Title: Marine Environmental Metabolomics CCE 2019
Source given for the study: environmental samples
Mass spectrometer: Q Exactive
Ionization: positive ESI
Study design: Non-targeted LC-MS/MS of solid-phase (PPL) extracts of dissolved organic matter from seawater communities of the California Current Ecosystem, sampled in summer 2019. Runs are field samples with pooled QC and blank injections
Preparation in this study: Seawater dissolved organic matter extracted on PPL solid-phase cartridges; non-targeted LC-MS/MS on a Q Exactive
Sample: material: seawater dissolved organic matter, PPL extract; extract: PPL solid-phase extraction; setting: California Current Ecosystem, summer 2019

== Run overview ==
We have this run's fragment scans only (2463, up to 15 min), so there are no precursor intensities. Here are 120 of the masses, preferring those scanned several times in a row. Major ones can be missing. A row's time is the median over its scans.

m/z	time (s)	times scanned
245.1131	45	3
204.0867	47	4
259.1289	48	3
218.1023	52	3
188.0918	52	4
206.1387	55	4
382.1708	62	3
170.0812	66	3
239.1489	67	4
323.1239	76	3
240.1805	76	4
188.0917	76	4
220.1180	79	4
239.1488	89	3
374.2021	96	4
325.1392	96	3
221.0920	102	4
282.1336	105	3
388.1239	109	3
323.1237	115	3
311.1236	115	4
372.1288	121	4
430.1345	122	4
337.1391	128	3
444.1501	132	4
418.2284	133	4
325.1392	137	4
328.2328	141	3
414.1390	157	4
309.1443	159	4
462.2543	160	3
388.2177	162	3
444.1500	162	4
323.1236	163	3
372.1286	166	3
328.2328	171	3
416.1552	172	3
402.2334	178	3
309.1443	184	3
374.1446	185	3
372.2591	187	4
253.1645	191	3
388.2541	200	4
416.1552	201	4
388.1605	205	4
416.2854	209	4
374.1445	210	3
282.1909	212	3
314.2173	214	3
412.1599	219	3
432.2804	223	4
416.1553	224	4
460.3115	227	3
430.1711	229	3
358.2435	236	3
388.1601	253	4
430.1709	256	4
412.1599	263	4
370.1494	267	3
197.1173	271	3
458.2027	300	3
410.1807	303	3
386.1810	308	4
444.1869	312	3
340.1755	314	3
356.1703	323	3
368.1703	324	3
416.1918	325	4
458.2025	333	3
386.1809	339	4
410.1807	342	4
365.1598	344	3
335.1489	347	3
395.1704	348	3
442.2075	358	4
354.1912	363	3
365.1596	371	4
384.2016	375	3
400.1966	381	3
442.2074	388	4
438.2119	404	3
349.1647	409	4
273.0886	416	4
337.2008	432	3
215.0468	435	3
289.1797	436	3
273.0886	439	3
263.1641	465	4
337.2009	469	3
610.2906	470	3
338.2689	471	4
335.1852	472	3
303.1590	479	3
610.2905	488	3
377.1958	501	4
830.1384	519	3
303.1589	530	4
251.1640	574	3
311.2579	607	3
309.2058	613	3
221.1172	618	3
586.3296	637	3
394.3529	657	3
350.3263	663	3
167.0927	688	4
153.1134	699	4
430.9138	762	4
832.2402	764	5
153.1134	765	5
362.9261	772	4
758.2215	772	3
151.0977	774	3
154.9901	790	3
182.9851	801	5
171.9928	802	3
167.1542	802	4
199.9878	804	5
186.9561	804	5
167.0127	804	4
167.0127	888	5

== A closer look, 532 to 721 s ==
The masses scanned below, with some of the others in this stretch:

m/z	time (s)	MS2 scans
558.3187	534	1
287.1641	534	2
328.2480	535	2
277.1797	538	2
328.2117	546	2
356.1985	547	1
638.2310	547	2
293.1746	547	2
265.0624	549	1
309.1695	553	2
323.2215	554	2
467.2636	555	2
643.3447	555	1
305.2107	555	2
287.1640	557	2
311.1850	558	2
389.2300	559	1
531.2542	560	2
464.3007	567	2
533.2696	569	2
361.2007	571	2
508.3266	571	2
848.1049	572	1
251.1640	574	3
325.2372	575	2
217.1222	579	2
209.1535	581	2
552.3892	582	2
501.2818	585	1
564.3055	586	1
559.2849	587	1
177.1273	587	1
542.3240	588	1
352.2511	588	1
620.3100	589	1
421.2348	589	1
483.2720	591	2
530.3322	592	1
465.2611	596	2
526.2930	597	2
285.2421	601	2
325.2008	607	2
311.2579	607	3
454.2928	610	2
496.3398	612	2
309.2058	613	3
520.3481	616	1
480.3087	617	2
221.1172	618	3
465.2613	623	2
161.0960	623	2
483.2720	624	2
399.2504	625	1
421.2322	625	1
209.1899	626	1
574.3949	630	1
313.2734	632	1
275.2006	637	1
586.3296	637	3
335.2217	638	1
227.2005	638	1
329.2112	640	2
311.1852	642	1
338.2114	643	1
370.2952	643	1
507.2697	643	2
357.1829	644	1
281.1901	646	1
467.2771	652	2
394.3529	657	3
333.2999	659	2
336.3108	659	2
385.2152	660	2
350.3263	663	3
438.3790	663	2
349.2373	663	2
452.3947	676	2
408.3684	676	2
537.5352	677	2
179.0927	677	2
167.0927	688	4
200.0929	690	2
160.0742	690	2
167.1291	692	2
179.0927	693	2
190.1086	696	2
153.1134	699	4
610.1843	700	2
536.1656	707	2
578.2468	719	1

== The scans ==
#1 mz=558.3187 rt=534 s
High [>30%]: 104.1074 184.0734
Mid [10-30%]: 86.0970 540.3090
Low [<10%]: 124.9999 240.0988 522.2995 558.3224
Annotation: Tentatively the lipid LPC 20:5;O (C28H48NO8P, [M+H]+).
Peaks: m/z 558.3224 C28H49NO8P+ (precursor); m/z 540.3090 C28H47NO7P+; m/z 184.0734 C5H15NO4P+; m/z 124.9999 C2H6O4P+; m/z 104.1074 C5H14NO+; m/z 86.0970 C5H12N+

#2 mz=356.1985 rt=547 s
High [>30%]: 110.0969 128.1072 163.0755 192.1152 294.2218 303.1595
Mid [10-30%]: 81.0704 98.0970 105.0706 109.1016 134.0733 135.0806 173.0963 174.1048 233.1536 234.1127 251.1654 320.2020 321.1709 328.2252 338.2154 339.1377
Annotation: Small ions: 135.0806 C9H11O+, 128.1072 C7H14NO+, 110.0969 C7H12N+, 109.1016 C8H13+, 105.0706 C8H9+, 98.0970 C6H12N+, 81.0704 C6H9+. Ranked ion formulas (unconfirmed): C18H31NO4P+, score 0.11. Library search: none.

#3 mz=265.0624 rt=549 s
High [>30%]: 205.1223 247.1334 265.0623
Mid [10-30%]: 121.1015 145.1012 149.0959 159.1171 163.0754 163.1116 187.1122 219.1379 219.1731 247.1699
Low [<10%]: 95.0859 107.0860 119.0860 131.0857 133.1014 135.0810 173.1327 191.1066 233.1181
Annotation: Small ions: 149.0959 C10H13O+, 145.1012 C11H13+, 135.0810 C9H11O+, 133.1014 C10H13+, 131.0857 C10H11+, 121.1015 C9H13+, 119.0860 C9H11+, 107.0860 C8H11+, 95.0859 C7H11+. No confident formula. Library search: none.

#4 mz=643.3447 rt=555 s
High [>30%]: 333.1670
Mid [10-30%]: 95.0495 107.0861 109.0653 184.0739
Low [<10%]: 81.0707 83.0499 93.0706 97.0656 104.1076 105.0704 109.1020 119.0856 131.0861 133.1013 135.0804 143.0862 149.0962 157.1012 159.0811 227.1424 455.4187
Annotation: Small ions: 157.1012 C12H13+, 149.0962 C10H13O+, 143.0862 C11H11+, 135.0804 C9H11O+, 133.1013 C10H13+, 131.0861 C10H11+, 119.0856 C9H11+, 109.0653 C7H9O+, 107.0861 C8H11+, 105.0704 C8H9+, 104.1076 C5H14NO+, 95.0495 C6H7O+, 93.0706 C7H9+, 83.0499 C5H7O+. No confident formula. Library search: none.

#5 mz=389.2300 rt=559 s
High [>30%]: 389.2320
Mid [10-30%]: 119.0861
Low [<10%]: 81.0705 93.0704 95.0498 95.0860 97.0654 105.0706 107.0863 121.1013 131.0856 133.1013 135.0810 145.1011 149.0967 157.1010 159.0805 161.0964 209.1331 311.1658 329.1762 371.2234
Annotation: Tentatively the lipid FA 20:4;O3 methyl ester (C21H34O5, [M+Na]+). Another ion of the same compound would help confirm this.
Peaks: m/z 389.2320 C21H34NaO5+ (precursor); m/z 209.1331 C16H17+; m/z 161.0964 C11H13O+; m/z 159.0805 C11H11O+; m/z 157.1010 C12H13+; m/z 149.0967 C10H13O+; m/z 145.1011 C11H13+; m/z 135.0810 C9H11O+; m/z 133.1013 C10H13+; m/z 131.0856 C10H11+; m/z 121.1013 C9H13+; m/z 119.0861 C9H11+; m/z 107.0863 C8H11+; m/z 105.0706 C8H9+; m/z 97.0654 C6H9O+; m/z 95.0860 C7H11+; m/z 95.0498 C6H7O+; m/z 93.0704 C7H9+; m/z 81.0705 C6H9+

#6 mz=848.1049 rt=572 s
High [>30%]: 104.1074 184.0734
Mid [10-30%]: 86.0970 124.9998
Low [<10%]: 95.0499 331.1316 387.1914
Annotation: Small ions: 104.1074 C5H14NO+, 86.0970 C5H12N+. Often a marker: 104.1074 (choline); isomers are possible. No confident formula. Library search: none.

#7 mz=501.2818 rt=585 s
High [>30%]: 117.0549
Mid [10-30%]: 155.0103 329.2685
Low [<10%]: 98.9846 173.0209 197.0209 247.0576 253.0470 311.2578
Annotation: Tentatively the lipid LPG 16:0;O (C22H45O10P, [M+H]+).
Peaks: m/z 329.2685 C19H37O4+; m/z 253.0470 C8H14O7P+; m/z 197.0209 C5H10O6P+; m/z 173.0209 C3H10O6P+; m/z 155.0103 C3H8O5P+; m/z 117.0549 C5H9O3+; m/z 98.9846 H4O4P+

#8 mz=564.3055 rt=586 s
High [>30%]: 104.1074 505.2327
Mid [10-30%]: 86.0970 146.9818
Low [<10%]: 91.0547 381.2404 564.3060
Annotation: Tentatively the lipid LPC 20:5 (C28H48NO7P, [M+Na]+).
Peaks: m/z 564.3060 C28H48NNaO7P+ (precursor); m/z 505.2327 C25H39NaO7P+; m/z 146.9818 C2H5NaO4P+; m/z 104.1074 C5H14NO+; m/z 86.0970 C5H12N+

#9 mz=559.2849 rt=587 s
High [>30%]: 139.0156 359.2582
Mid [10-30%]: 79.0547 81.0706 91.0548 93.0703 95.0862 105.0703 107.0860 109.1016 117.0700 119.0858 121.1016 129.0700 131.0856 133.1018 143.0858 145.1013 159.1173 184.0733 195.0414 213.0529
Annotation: Best ion formula, uncertain: C28H48O7PS+.
Peaks: m/z 359.2582 C23H35O3+; m/z 213.0529 C6H14O6P+; m/z 195.0414 C6H12O5P+; m/z 159.1173 C12H15+; m/z 145.1013 C11H13+; m/z 143.0858 C11H11+; m/z 139.0156 C3H8O4P+; m/z 133.1018 C10H13+; m/z 131.0856 C10H11+; m/z 129.0700 C10H9+; m/z 121.1016 C9H13+; m/z 119.0858 C9H11+; m/z 117.0700 C9H9+; m/z 109.1016 C8H13+; m/z 107.0860 C8H11+; m/z 105.0703 C8H9+; m/z 95.0862 C7H11+; m/z 93.0703 C7H9+; m/z 91.0548 C7H7+; m/z 81.0706 C6H9+; m/z 79.0547 C6H7+

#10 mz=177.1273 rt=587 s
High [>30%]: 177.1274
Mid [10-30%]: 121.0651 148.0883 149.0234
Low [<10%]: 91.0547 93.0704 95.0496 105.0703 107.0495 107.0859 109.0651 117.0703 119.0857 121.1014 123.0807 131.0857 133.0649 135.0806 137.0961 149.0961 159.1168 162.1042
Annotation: Composition C12H17O+; not identified further.
Peaks: m/z 177.1274 C12H17O+ (precursor); m/z 159.1168 C12H15+; m/z 149.0961 C10H13O+; m/z 148.0883 C10H12O+•; m/z 137.0961 C9H13O+; m/z 135.0806 C9H11O+; m/z 133.0649 C9H9O+; m/z 131.0857 C10H11+; m/z 123.0807 C8H11O+; m/z 121.1014 C9H13+; m/z 121.0651 C8H9O+; m/z 119.0857 C9H11+; m/z 117.0703 C9H9+; m/z 109.0651 C7H9O+; m/z 107.0859 C8H11+; m/z 107.0495 C7H7O+; m/z 105.0703 C8H9+; m/z 95.0496 C6H7O+; m/z 93.0704 C7H9+; m/z 91.0547 C7H7+

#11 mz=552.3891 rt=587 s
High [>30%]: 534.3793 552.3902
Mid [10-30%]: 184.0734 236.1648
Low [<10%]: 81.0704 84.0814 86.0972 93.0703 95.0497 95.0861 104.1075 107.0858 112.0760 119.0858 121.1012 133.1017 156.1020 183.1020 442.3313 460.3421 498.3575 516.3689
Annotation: Mass differences fit H2O to 534.3793, 2 H2O to 516.3689. Small ions: 156.1020 C8H14NO2+, 133.1017 C10H13+, 121.1012 C9H13+, 119.0858 C9H11+, 112.0760 C6H10NO+, 107.0858 C8H11+, 104.1075 C5H14NO+, 95.0861 C7H11+, 95.0497 C6H7O+, 93.0703 C7H9+, 84.0814 C5H10N+, 81.0704 C6H9+. Often a marker: 104.1075 (choline); isomers are possible. No confident formula. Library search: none.

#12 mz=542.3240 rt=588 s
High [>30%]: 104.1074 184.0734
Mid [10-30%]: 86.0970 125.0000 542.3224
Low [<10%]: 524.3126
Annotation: Elutes with scan 8, and together they fit one molecule, C28H48NO7P, as [M+Na]+ there and [M+H]+ here. Level 3: LPC 20:5 | C28H48NO7P | [M+H]+.
Peaks: m/z 542.3224 C28H49NO7P+ (precursor); m/z 184.0734 C5H15NO4P+; m/z 125.0000 C2H6O4P+; m/z 104.1074 C5H14NO+; m/z 86.0970 C5H12N+

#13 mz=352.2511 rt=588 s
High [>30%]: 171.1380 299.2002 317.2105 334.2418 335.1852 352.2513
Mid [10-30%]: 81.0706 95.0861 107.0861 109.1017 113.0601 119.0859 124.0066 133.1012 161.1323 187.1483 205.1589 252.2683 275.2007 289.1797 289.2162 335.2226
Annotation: Best ion formula, uncertain: C20H34NO4+.
Peaks: m/z 352.2513 C20H34NO4+ (precursor); m/z 335.2226 C20H31O4+; m/z 289.2162 C19H29O2+; m/z 289.1797 C18H25O3+; m/z 275.2007 C18H27O2+; m/z 252.2683 C17H34N+; m/z 205.1589 C14H21O+; m/z 187.1483 C14H19+; m/z 171.1380 C10H19O2+; m/z 161.1323 C12H17+; m/z 133.1012 C10H13+; m/z 119.0859 C9H11+; m/z 113.0601 C6H9O2+; m/z 109.1017 C8H13+; m/z 107.0861 C8H11+; m/z 95.0861 C7H11+; m/z 81.0706 C6H9+

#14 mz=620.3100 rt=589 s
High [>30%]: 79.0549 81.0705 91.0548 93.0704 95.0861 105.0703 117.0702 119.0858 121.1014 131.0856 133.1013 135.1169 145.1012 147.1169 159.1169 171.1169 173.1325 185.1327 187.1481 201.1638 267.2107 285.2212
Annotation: Small ions: 173.1325 C13H17+, 171.1169 C13H15+, 159.1169 C12H15+, 147.1169 C11H15+, 145.1012 C11H13+, 135.1169 C10H15+, 133.1013 C10H13+, 131.0856 C10H11+, 121.1014 C9H13+, 119.0858 C9H11+, 117.0702 C9H9+, 105.0703 C8H9+, 95.0861 C7H11+, 93.0704 C7H9+, 91.0548 C7H7+, 81.0705 C6H9+, 79.0549 C6H7+. Often a marker: 91.0548 (benzyl or tropylium); isomers are possible. No confident formula. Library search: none.

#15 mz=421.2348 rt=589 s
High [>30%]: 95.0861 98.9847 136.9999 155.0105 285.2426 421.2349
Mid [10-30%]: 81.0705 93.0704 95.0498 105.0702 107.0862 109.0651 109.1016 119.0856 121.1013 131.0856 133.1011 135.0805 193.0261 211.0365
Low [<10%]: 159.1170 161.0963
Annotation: Tentatively the lipid LPG 14:0 (C20H41O9P, [M+H-2H2O]+).
Peaks: m/z 421.2349 C20H38O7P+ (precursor); m/z 285.2426 C17H33O3+; m/z 211.0365 C6H12O6P+; m/z 193.0261 C6H10O5P+; m/z 161.0963 C11H13O+; m/z 159.1170 C12H15+; m/z 155.0105 C3H8O5P+; m/z 136.9999 C3H6O4P+; m/z 135.0805 C9H11O+; m/z 133.1011 C10H13+; m/z 131.0856 C10H11+; m/z 121.1013 C9H13+; m/z 119.0856 C9H11+; m/z 109.1016 C8H13+; m/z 109.0651 C7H9O+; m/z 107.0862 C8H11+; m/z 105.0702 C8H9+; m/z 98.9847 H4O4P+; m/z 95.0861 C7H11+; m/z 95.0498 C6H7O+; m/z 93.0704 C7H9+; m/z 81.0705 C6H9+

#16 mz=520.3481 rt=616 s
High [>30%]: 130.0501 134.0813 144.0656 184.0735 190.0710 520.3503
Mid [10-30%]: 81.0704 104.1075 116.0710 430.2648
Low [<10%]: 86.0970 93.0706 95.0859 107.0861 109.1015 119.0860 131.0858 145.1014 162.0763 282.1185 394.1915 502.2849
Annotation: Small ions: 162.0763 C6H12NO4+, 145.1014 C11H13+, 144.0656 C6H10NO3+, 134.0813 C5H12NO3+, 131.0858 C10H11+, 130.0501 C5H8NO3+, 119.0860 C9H11+, 116.0710 C5H10NO2+, 109.1015 C8H13+, 107.0861 C8H11+, 104.1075 C5H14NO+, 95.0859 C7H11+, 93.0706 C7H9+, 86.0970 C5H12N+, 81.0704 C6H9+. Often a marker: 104.1075 (choline); isomers are possible. No confident formula. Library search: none.

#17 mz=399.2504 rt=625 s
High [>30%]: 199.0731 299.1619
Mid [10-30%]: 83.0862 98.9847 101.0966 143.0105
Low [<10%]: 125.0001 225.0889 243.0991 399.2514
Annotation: Level 2: Tri(butoxyethyl)phosphate | C18H39O7P | [M+H]+ | C(COP(=O)(OCCOCCCC)OCCOCCCC)OCCCC. Compound class: Organic phosphoric acids and derivatives.
Peaks: m/z 399.2514 C18H40O7P+ (precursor); m/z 299.1619 C12H28O6P+; m/z 243.0991 C8H20O6P+; m/z 225.0889 C8H18O5P+; m/z 199.0731 C6H16O5P+; m/z 143.0105 C2H8O5P+; m/z 125.0001 C2H6O4P+; m/z 101.0966 C6H13O+; m/z 98.9847 H4O4P+; m/z 83.0862 C6H11+

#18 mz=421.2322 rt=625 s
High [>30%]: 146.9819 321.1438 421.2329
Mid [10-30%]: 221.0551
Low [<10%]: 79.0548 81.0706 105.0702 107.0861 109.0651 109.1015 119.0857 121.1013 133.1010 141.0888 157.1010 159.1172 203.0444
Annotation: Appears at about the same time as scan 17, and the two masses fit one molecule, C18H39O7P, as [M+H]+ there and [M+Na]+ here. That would make the ion C18H39NaO7P+.
Peaks: m/z 421.2329 C18H39NaO7P+ (precursor); m/z 321.1438 C12H27NaO6P+; m/z 221.0551 C6H15NaO5P+; m/z 203.0444 C6H13NaO4P+; m/z 146.9819 C2H5NaO4P+; m/z 141.0888 C6H14NaO2+
Structure candidates for C18H39O7P [M+Na]+, most likely first: Tri(butoxyethyl)phosphate, CCCCOCCOP(=O)(OCCOCCCC)OCCOCCCC (17%); other (83%)

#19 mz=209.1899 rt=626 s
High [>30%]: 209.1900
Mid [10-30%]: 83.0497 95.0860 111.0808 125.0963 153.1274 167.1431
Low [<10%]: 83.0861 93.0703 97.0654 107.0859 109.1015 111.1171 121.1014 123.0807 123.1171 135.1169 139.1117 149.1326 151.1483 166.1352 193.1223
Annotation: Composition C14H25O+; not identified further. Likely class: Organooxygen compounds.
Peaks: m/z 209.1900 C14H25O+ (precursor); m/z 167.1431 C11H19O+; m/z 153.1274 C10H17O+; m/z 151.1483 C11H19+; m/z 149.1326 C11H17+; m/z 139.1117 C9H15O+; m/z 135.1169 C10H15+; m/z 125.0963 C8H13O+; m/z 123.1171 C9H15+; m/z 123.0807 C8H11O+; m/z 121.1014 C9H13+; m/z 111.1171 C8H15+; m/z 111.0808 C7H11O+; m/z 109.1015 C8H13+; m/z 107.0859 C8H11+; m/z 97.0654 C6H9O+; m/z 95.0860 C7H11+; m/z 93.0703 C7H9+; m/z 83.0861 C6H11+; m/z 83.0497 C5H7O+

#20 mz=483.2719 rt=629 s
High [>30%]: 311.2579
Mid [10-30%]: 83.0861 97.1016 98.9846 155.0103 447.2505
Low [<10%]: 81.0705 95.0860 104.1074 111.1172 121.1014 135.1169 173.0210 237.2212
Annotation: C22H44O9P+; most likely C22H43O9P as [M+H]+. No structure assigned. Likely class: Glycerophospholipids.
Peaks: m/z 447.2505 C22H40O7P+; m/z 311.2579 C19H35O3+; m/z 237.2212 C16H29O+; m/z 155.0103 C3H8O5P+; m/z 98.9846 H4O4P+; m/z 97.1016 C7H13+; m/z 83.0861 C6H11+

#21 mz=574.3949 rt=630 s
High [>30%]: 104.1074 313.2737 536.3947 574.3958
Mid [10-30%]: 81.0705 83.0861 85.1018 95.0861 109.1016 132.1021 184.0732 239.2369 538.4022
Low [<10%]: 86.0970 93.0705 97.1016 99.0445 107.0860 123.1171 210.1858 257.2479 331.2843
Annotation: Ranked ion formulas (unconfirmed): C30H56NO9+, score 0.76. Assuming C30H56NO9+: assigned ions: 331.2843 C19H39O4+, 313.2737 C19H37O3+, 257.2479 C16H33O2+, 239.2369 C16H31O+, 123.1171 C9H15+, 109.1016 C8H13+, 99.0445 C5H7O2+, 97.1016 C7H13+, 95.0861 C7H11+, 93.0705 C7H9+, 85.1018 C6H13+, 83.0861 C6H11+, 81.0705 C6H9+. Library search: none.

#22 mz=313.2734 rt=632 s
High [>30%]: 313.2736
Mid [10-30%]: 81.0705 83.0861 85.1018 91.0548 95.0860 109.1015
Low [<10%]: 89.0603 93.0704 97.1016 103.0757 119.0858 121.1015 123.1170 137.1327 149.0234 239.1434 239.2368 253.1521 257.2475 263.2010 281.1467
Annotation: Composition C19H37O3+; not identified further.
Peaks: m/z 313.2736 C19H37O3+ (precursor); m/z 257.2475 C16H33O2+; m/z 239.2368 C16H31O+; m/z 137.1327 C10H17+; m/z 123.1170 C9H15+; m/z 121.1015 C9H13+; m/z 119.0858 C9H11+; m/z 109.1015 C8H13+; m/z 103.0757 C5H11O2+; m/z 97.1016 C7H13+; m/z 95.0860 C7H11+; m/z 93.0704 C7H9+; m/z 91.0548 C7H7+; m/z 85.1018 C6H13+; m/z 83.0861 C6H11+; m/z 81.0705 C6H9+

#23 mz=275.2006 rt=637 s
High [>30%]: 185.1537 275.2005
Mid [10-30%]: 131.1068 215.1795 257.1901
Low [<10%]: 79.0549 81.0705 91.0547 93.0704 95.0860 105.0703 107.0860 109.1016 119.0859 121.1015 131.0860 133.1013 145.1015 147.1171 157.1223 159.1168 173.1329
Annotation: Composition C18H27O2+; not identified further.
Peaks: m/z 275.2005 C18H27O2+ (precursor); m/z 257.1901 C18H25O+; m/z 215.1795 C16H23+; m/z 185.1537 C11H21O2+; m/z 173.1329 C13H17+; m/z 159.1168 C12H15+; m/z 157.1223 C9H17O2+; m/z 147.1171 C11H15+; m/z 145.1015 C11H13+; m/z 133.1013 C10H13+; m/z 131.1068 C7H15O2+; m/z 131.0860 C10H11+; m/z 121.1015 C9H13+; m/z 119.0859 C9H11+; m/z 109.1016 C8H13+; m/z 107.0860 C8H11+; m/z 105.0703 C8H9+; m/z 95.0860 C7H11+; m/z 93.0704 C7H9+; m/z 91.0547 C7H7+; m/z 81.0705 C6H9+; m/z 79.0549 C6H7+

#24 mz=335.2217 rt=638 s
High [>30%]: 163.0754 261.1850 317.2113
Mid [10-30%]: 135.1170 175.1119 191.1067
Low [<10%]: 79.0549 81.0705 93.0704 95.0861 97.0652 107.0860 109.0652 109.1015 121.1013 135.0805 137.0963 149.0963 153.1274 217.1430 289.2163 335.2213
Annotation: Composition C20H31O4+; not identified further.
Peaks: m/z 335.2213 C20H31O4+ (precursor); m/z 317.2113 C20H29O3+; m/z 289.2163 C19H29O2+; m/z 261.1850 C17H25O2+; m/z 217.1430 C11H21O4+; m/z 191.1067 C12H15O2+; m/z 175.1119 C12H15O+; m/z 163.0754 C10H11O2+; m/z 153.1274 C10H17O+; m/z 149.0963 C10H13O+; m/z 137.0963 C9H13O+; m/z 135.1170 C10H15+; m/z 135.0805 C9H11O+; m/z 109.0652 C7H9O+; m/z 107.0860 C8H11+; m/z 95.0861 C7H11+; m/z 93.0704 C7H9+; m/z 81.0705 C6H9+; m/z 79.0549 C6H7+

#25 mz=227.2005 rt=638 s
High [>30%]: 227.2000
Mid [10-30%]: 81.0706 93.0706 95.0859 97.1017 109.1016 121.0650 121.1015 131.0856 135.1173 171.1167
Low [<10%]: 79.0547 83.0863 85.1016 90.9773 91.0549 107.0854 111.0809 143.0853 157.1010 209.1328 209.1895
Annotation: Composition C14H27O2+; not identified further.
Peaks: m/z 227.2000 C14H27O2+ (precursor); m/z 209.1895 C14H25O+; m/z 121.1015 C9H13+; m/z 111.0809 C7H11O+; m/z 109.1016 C8H13+; m/z 107.0854 C8H11+; m/z 97.1017 C7H13+; m/z 95.0859 C7H11+; m/z 93.0706 C7H9+; m/z 91.0549 C7H7+; m/z 85.1016 C6H13+; m/z 83.0863 C6H11+; m/z 81.0706 C6H9+; m/z 79.0547 C6H7+
Structure candidates for C14H26O2 [M+H]+, most likely first: delta-Tetradecalactone, CCCCCCCCCC1CCCC(=O)O1 (24%); 9E-Dodecenyl acetate, CCC=CCCCCCCCCOC(C)=O (6%); other (70%)

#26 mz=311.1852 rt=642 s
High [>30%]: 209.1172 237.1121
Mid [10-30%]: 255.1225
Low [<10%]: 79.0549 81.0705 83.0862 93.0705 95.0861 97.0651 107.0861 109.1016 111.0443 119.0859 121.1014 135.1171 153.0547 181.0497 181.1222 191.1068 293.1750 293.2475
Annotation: Composition C17H27O5+; not identified further.
Peaks: m/z 293.1750 C17H25O4+; m/z 255.1225 C13H19O5+; m/z 237.1121 C13H17O4+; m/z 209.1172 C12H17O3+; m/z 191.1068 C12H15O2+; m/z 181.0497 C9H9O4+; m/z 153.0547 C8H9O3+; m/z 121.1014 C9H13+; m/z 109.1016 C8H13+; m/z 95.0861 C7H11+; m/z 81.0705 C6H9+

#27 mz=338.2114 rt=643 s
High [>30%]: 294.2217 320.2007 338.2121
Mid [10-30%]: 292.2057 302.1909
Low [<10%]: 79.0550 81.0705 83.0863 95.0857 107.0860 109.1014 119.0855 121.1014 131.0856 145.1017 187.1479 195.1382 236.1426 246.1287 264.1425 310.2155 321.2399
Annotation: Composition C22H28NO2+; not identified further.
Peaks: m/z 338.2121 C22H28NO2+ (precursor); m/z 302.1909 C22H24N+; m/z 294.2217 C21H28N+; m/z 195.1382 C12H19O2+; m/z 187.1479 C14H19+; m/z 145.1017 C11H13+; m/z 131.0856 C10H11+; m/z 121.1014 C9H13+; m/z 119.0855 C9H11+; m/z 109.1014 C8H13+; m/z 107.0860 C8H11+; m/z 95.0857 C7H11+; m/z 83.0863 C6H11+; m/z 81.0705 C6H9+; m/z 79.0550 C6H7+

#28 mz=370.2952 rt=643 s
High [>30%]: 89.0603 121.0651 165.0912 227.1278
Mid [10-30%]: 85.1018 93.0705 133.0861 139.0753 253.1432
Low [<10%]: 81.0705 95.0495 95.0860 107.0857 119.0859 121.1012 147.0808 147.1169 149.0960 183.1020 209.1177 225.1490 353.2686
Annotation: C21H40NO4+; most likely C21H36O4 as [M+NH4]+. No structure assigned. Likely class: Phenol ethers.
Peaks: m/z 227.1278 C12H19O4+; m/z 165.0912 C10H13O2+; m/z 147.0808 C10H11O+; m/z 139.0753 C8H11O2+; m/z 121.0651 C8H9O+; m/z 95.0860 C7H11+; m/z 95.0495 C6H7O+; m/z 93.0705 C7H9+; m/z 85.1018 C6H13+; m/z 81.0705 C6H9+
Structure candidates for C21H36O4 [M+NH4]+, most likely first: CCCCCCC(C)(C)c1ccc(OCCOCCOCCO)cc1 (29%); other (71%)

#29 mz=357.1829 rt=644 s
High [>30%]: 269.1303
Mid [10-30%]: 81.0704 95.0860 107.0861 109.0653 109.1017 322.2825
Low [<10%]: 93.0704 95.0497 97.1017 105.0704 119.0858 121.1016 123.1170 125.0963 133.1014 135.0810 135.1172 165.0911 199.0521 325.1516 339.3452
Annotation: Best ion formula, uncertain: C20H30KO3+.
Peaks: m/z 269.1303 C16H22KO+; m/z 199.0521 C11H12KO+; m/z 165.0911 C10H13O2+; m/z 135.1172 C10H15+; m/z 135.0810 C9H11O+; m/z 133.1014 C10H13+; m/z 125.0963 C8H13O+; m/z 123.1170 C9H15+; m/z 121.1016 C9H13+; m/z 119.0858 C9H11+; m/z 109.1017 C8H13+; m/z 109.0653 C7H9O+; m/z 107.0861 C8H11+; m/z 105.0704 C8H9+; m/z 97.1017 C7H13+; m/z 95.0860 C7H11+; m/z 95.0497 C6H7O+; m/z 93.0704 C7H9+; m/z 81.0704 C6H9+

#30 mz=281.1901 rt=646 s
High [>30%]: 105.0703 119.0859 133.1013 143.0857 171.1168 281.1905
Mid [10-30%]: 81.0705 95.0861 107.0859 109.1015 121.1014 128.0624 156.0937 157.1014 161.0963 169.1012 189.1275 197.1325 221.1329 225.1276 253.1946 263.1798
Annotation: Composition C20H25O+; not identified further.
Peaks: m/z 281.1905 C20H25O+ (precursor); m/z 263.1798 C20H23+; m/z 225.1276 C16H17O+; m/z 221.1329 C17H17+; m/z 197.1325 C15H17+; m/z 189.1275 C13H17O+; m/z 171.1168 C13H15+; m/z 169.1012 C13H13+; m/z 161.0963 C11H13O+; m/z 157.1014 C12H13+; m/z 156.0937 C12H12+•; m/z 143.0857 C11H11+; m/z 133.1013 C10H13+; m/z 128.0624 C10H8+•; m/z 121.1014 C9H13+; m/z 119.0859 C9H11+; m/z 109.1015 C8H13+; m/z 107.0859 C8H11+; m/z 105.0703 C8H9+; m/z 95.0861 C7H11+; m/z 81.0705 C6H9+

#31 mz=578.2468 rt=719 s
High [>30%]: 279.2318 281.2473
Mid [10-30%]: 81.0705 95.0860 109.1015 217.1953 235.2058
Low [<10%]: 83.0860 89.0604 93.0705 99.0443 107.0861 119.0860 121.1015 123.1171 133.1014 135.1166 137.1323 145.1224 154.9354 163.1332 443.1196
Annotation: Small ions: 163.1332 C8H19O3+, 145.1224 C8H17O2+, 137.1323 C10H17+, 133.1014 C10H13+, 123.1171 C9H15+, 121.1015 C9H13+, 119.0860 C9H11+, 109.1015 C8H13+, 107.0861 C8H11+, 95.0860 C7H11+, 93.0705 C7H9+, 89.0604 C4H9O2+, 81.0705 C6H9+. Ranked ion formulas (unconfirmed): C29H37N3NaO8+, score 0.14. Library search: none.

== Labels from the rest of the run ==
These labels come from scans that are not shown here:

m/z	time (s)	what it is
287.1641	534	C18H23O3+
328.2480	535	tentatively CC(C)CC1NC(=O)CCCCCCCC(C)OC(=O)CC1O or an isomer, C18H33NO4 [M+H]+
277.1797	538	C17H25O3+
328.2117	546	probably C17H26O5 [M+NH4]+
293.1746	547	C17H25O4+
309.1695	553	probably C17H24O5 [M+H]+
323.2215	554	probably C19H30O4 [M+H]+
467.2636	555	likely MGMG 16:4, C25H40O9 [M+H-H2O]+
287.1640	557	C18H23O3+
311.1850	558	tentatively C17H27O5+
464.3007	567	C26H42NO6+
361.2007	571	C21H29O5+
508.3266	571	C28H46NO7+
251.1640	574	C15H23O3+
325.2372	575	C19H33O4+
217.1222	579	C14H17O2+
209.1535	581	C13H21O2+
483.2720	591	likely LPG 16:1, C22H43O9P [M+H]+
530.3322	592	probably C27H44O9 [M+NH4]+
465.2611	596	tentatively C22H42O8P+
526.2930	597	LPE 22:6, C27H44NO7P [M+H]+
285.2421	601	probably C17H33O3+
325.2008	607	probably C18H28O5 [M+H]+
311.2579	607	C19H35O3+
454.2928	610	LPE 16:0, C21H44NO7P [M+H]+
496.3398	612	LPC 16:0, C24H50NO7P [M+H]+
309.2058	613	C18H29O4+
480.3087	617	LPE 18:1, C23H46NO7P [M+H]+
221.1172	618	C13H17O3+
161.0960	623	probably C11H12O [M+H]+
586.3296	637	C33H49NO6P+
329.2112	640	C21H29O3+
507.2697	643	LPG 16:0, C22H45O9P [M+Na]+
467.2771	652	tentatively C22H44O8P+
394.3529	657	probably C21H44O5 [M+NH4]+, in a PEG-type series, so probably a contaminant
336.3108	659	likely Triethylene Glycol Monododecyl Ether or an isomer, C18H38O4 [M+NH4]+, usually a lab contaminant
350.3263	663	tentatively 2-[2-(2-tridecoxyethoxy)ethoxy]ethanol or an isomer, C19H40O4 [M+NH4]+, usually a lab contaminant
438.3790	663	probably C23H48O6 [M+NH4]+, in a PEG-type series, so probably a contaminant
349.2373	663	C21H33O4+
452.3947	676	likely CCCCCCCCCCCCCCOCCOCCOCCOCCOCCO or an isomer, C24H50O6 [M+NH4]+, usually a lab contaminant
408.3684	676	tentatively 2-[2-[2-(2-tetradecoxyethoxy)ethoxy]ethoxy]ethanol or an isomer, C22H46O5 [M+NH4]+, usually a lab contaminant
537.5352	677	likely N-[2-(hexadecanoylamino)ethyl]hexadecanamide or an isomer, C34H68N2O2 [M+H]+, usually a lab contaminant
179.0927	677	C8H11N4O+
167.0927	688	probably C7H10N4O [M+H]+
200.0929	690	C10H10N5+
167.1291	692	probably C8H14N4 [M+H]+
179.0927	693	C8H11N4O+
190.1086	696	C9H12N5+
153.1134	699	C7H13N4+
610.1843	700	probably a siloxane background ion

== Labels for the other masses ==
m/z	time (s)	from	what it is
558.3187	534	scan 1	tentatively LPC 20:5;O, C28H48NO8P [M+H]+
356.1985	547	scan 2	not assigned
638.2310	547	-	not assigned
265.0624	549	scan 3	not assigned
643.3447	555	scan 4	not assigned
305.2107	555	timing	probably [M+H-H2O]+ of the molecule that gives 323.2215 (C19H30O4)
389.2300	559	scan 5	tentatively FA 20:4;O3 methyl ester, C21H34O5 [M+Na]+
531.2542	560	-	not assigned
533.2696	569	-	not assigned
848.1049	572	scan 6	not assigned
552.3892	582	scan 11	not assigned
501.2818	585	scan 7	tentatively LPG 16:0;O, C22H45O10P [M+H]+
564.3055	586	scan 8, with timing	probably [M+Na]+ of the molecule that gives 542.3240 (LPC 20:5)
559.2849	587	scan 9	tentatively C28H48O7PS+
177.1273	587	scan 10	C12H17O+
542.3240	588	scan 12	LPC 20:5, C28H48NO7P [M+H]+
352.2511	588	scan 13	tentatively C20H34NO4+
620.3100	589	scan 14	not assigned
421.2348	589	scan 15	tentatively LPG 14:0, C20H41O9P [M+H-2H2O]+
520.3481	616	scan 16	not assigned
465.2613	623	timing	probably [M+H-H2O]+ of the molecule that gives 483.2720 (C22H43O9P)
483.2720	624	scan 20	probably C22H43O9P [M+H]+
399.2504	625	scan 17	putatively Tri(butoxyethyl)phosphate, C18H39O7P [M+H]+, usually a lab contaminant
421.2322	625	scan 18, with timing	probably [M+Na]+ of the molecule that gives 399.2504 (putatively Tri(butoxyethyl)phosphate), usually a lab contaminant
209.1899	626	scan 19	C14H25O+
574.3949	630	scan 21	not assigned
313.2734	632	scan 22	C19H37O3+
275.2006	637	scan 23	C18H27O2+
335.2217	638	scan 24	C20H31O4+
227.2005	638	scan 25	C14H27O2+
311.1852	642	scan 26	C17H27O5+
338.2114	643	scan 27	C22H28NO2+
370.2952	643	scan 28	probably C21H36O4 [M+NH4]+, in a PEG-type series, so probably a contaminant
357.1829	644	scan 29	tentatively C20H30KO3+
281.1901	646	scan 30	C20H25O+
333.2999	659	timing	probably [M+H]+ of the molecule that gives 350.3263 (tentatively 2-[2-(2-tridecoxyethoxy)ethoxy]ethanol or an isomer), usually a lab contaminant
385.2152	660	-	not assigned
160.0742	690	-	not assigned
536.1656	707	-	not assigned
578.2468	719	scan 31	not assigned

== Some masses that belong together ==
- At 554 s, 2 masses probably come from one molecule, C19H30O4: 323.2215 [M+H]+ and 305.2107 [M+H-H2O]+.
- At 588 s, 2 masses probably come from one molecule, LPC 20:5 (C28H48NO7P): 542.3240 [M+H]+ and 564.3055 [M+Na]+.
- At 624 s, 2 masses probably come from one molecule, C22H43O9P: 483.2720 [M+H]+ and 465.2613 [M+H-H2O]+.
- At 625 s, 2 masses probably come from one molecule, putatively Tri(butoxyethyl)phosphate (C18H39O7P), usually a lab contaminant: 399.2504 [M+H]+ and 421.2322 [M+Na]+.
- At 663 s, 2 masses probably come from one molecule, tentatively 2-[2-(2-tridecoxyethoxy)ethoxy]ethanol or an isomer (C19H40O4), usually a lab contaminant: 350.3263 [M+NH4]+ and 333.2999 [M+H]+.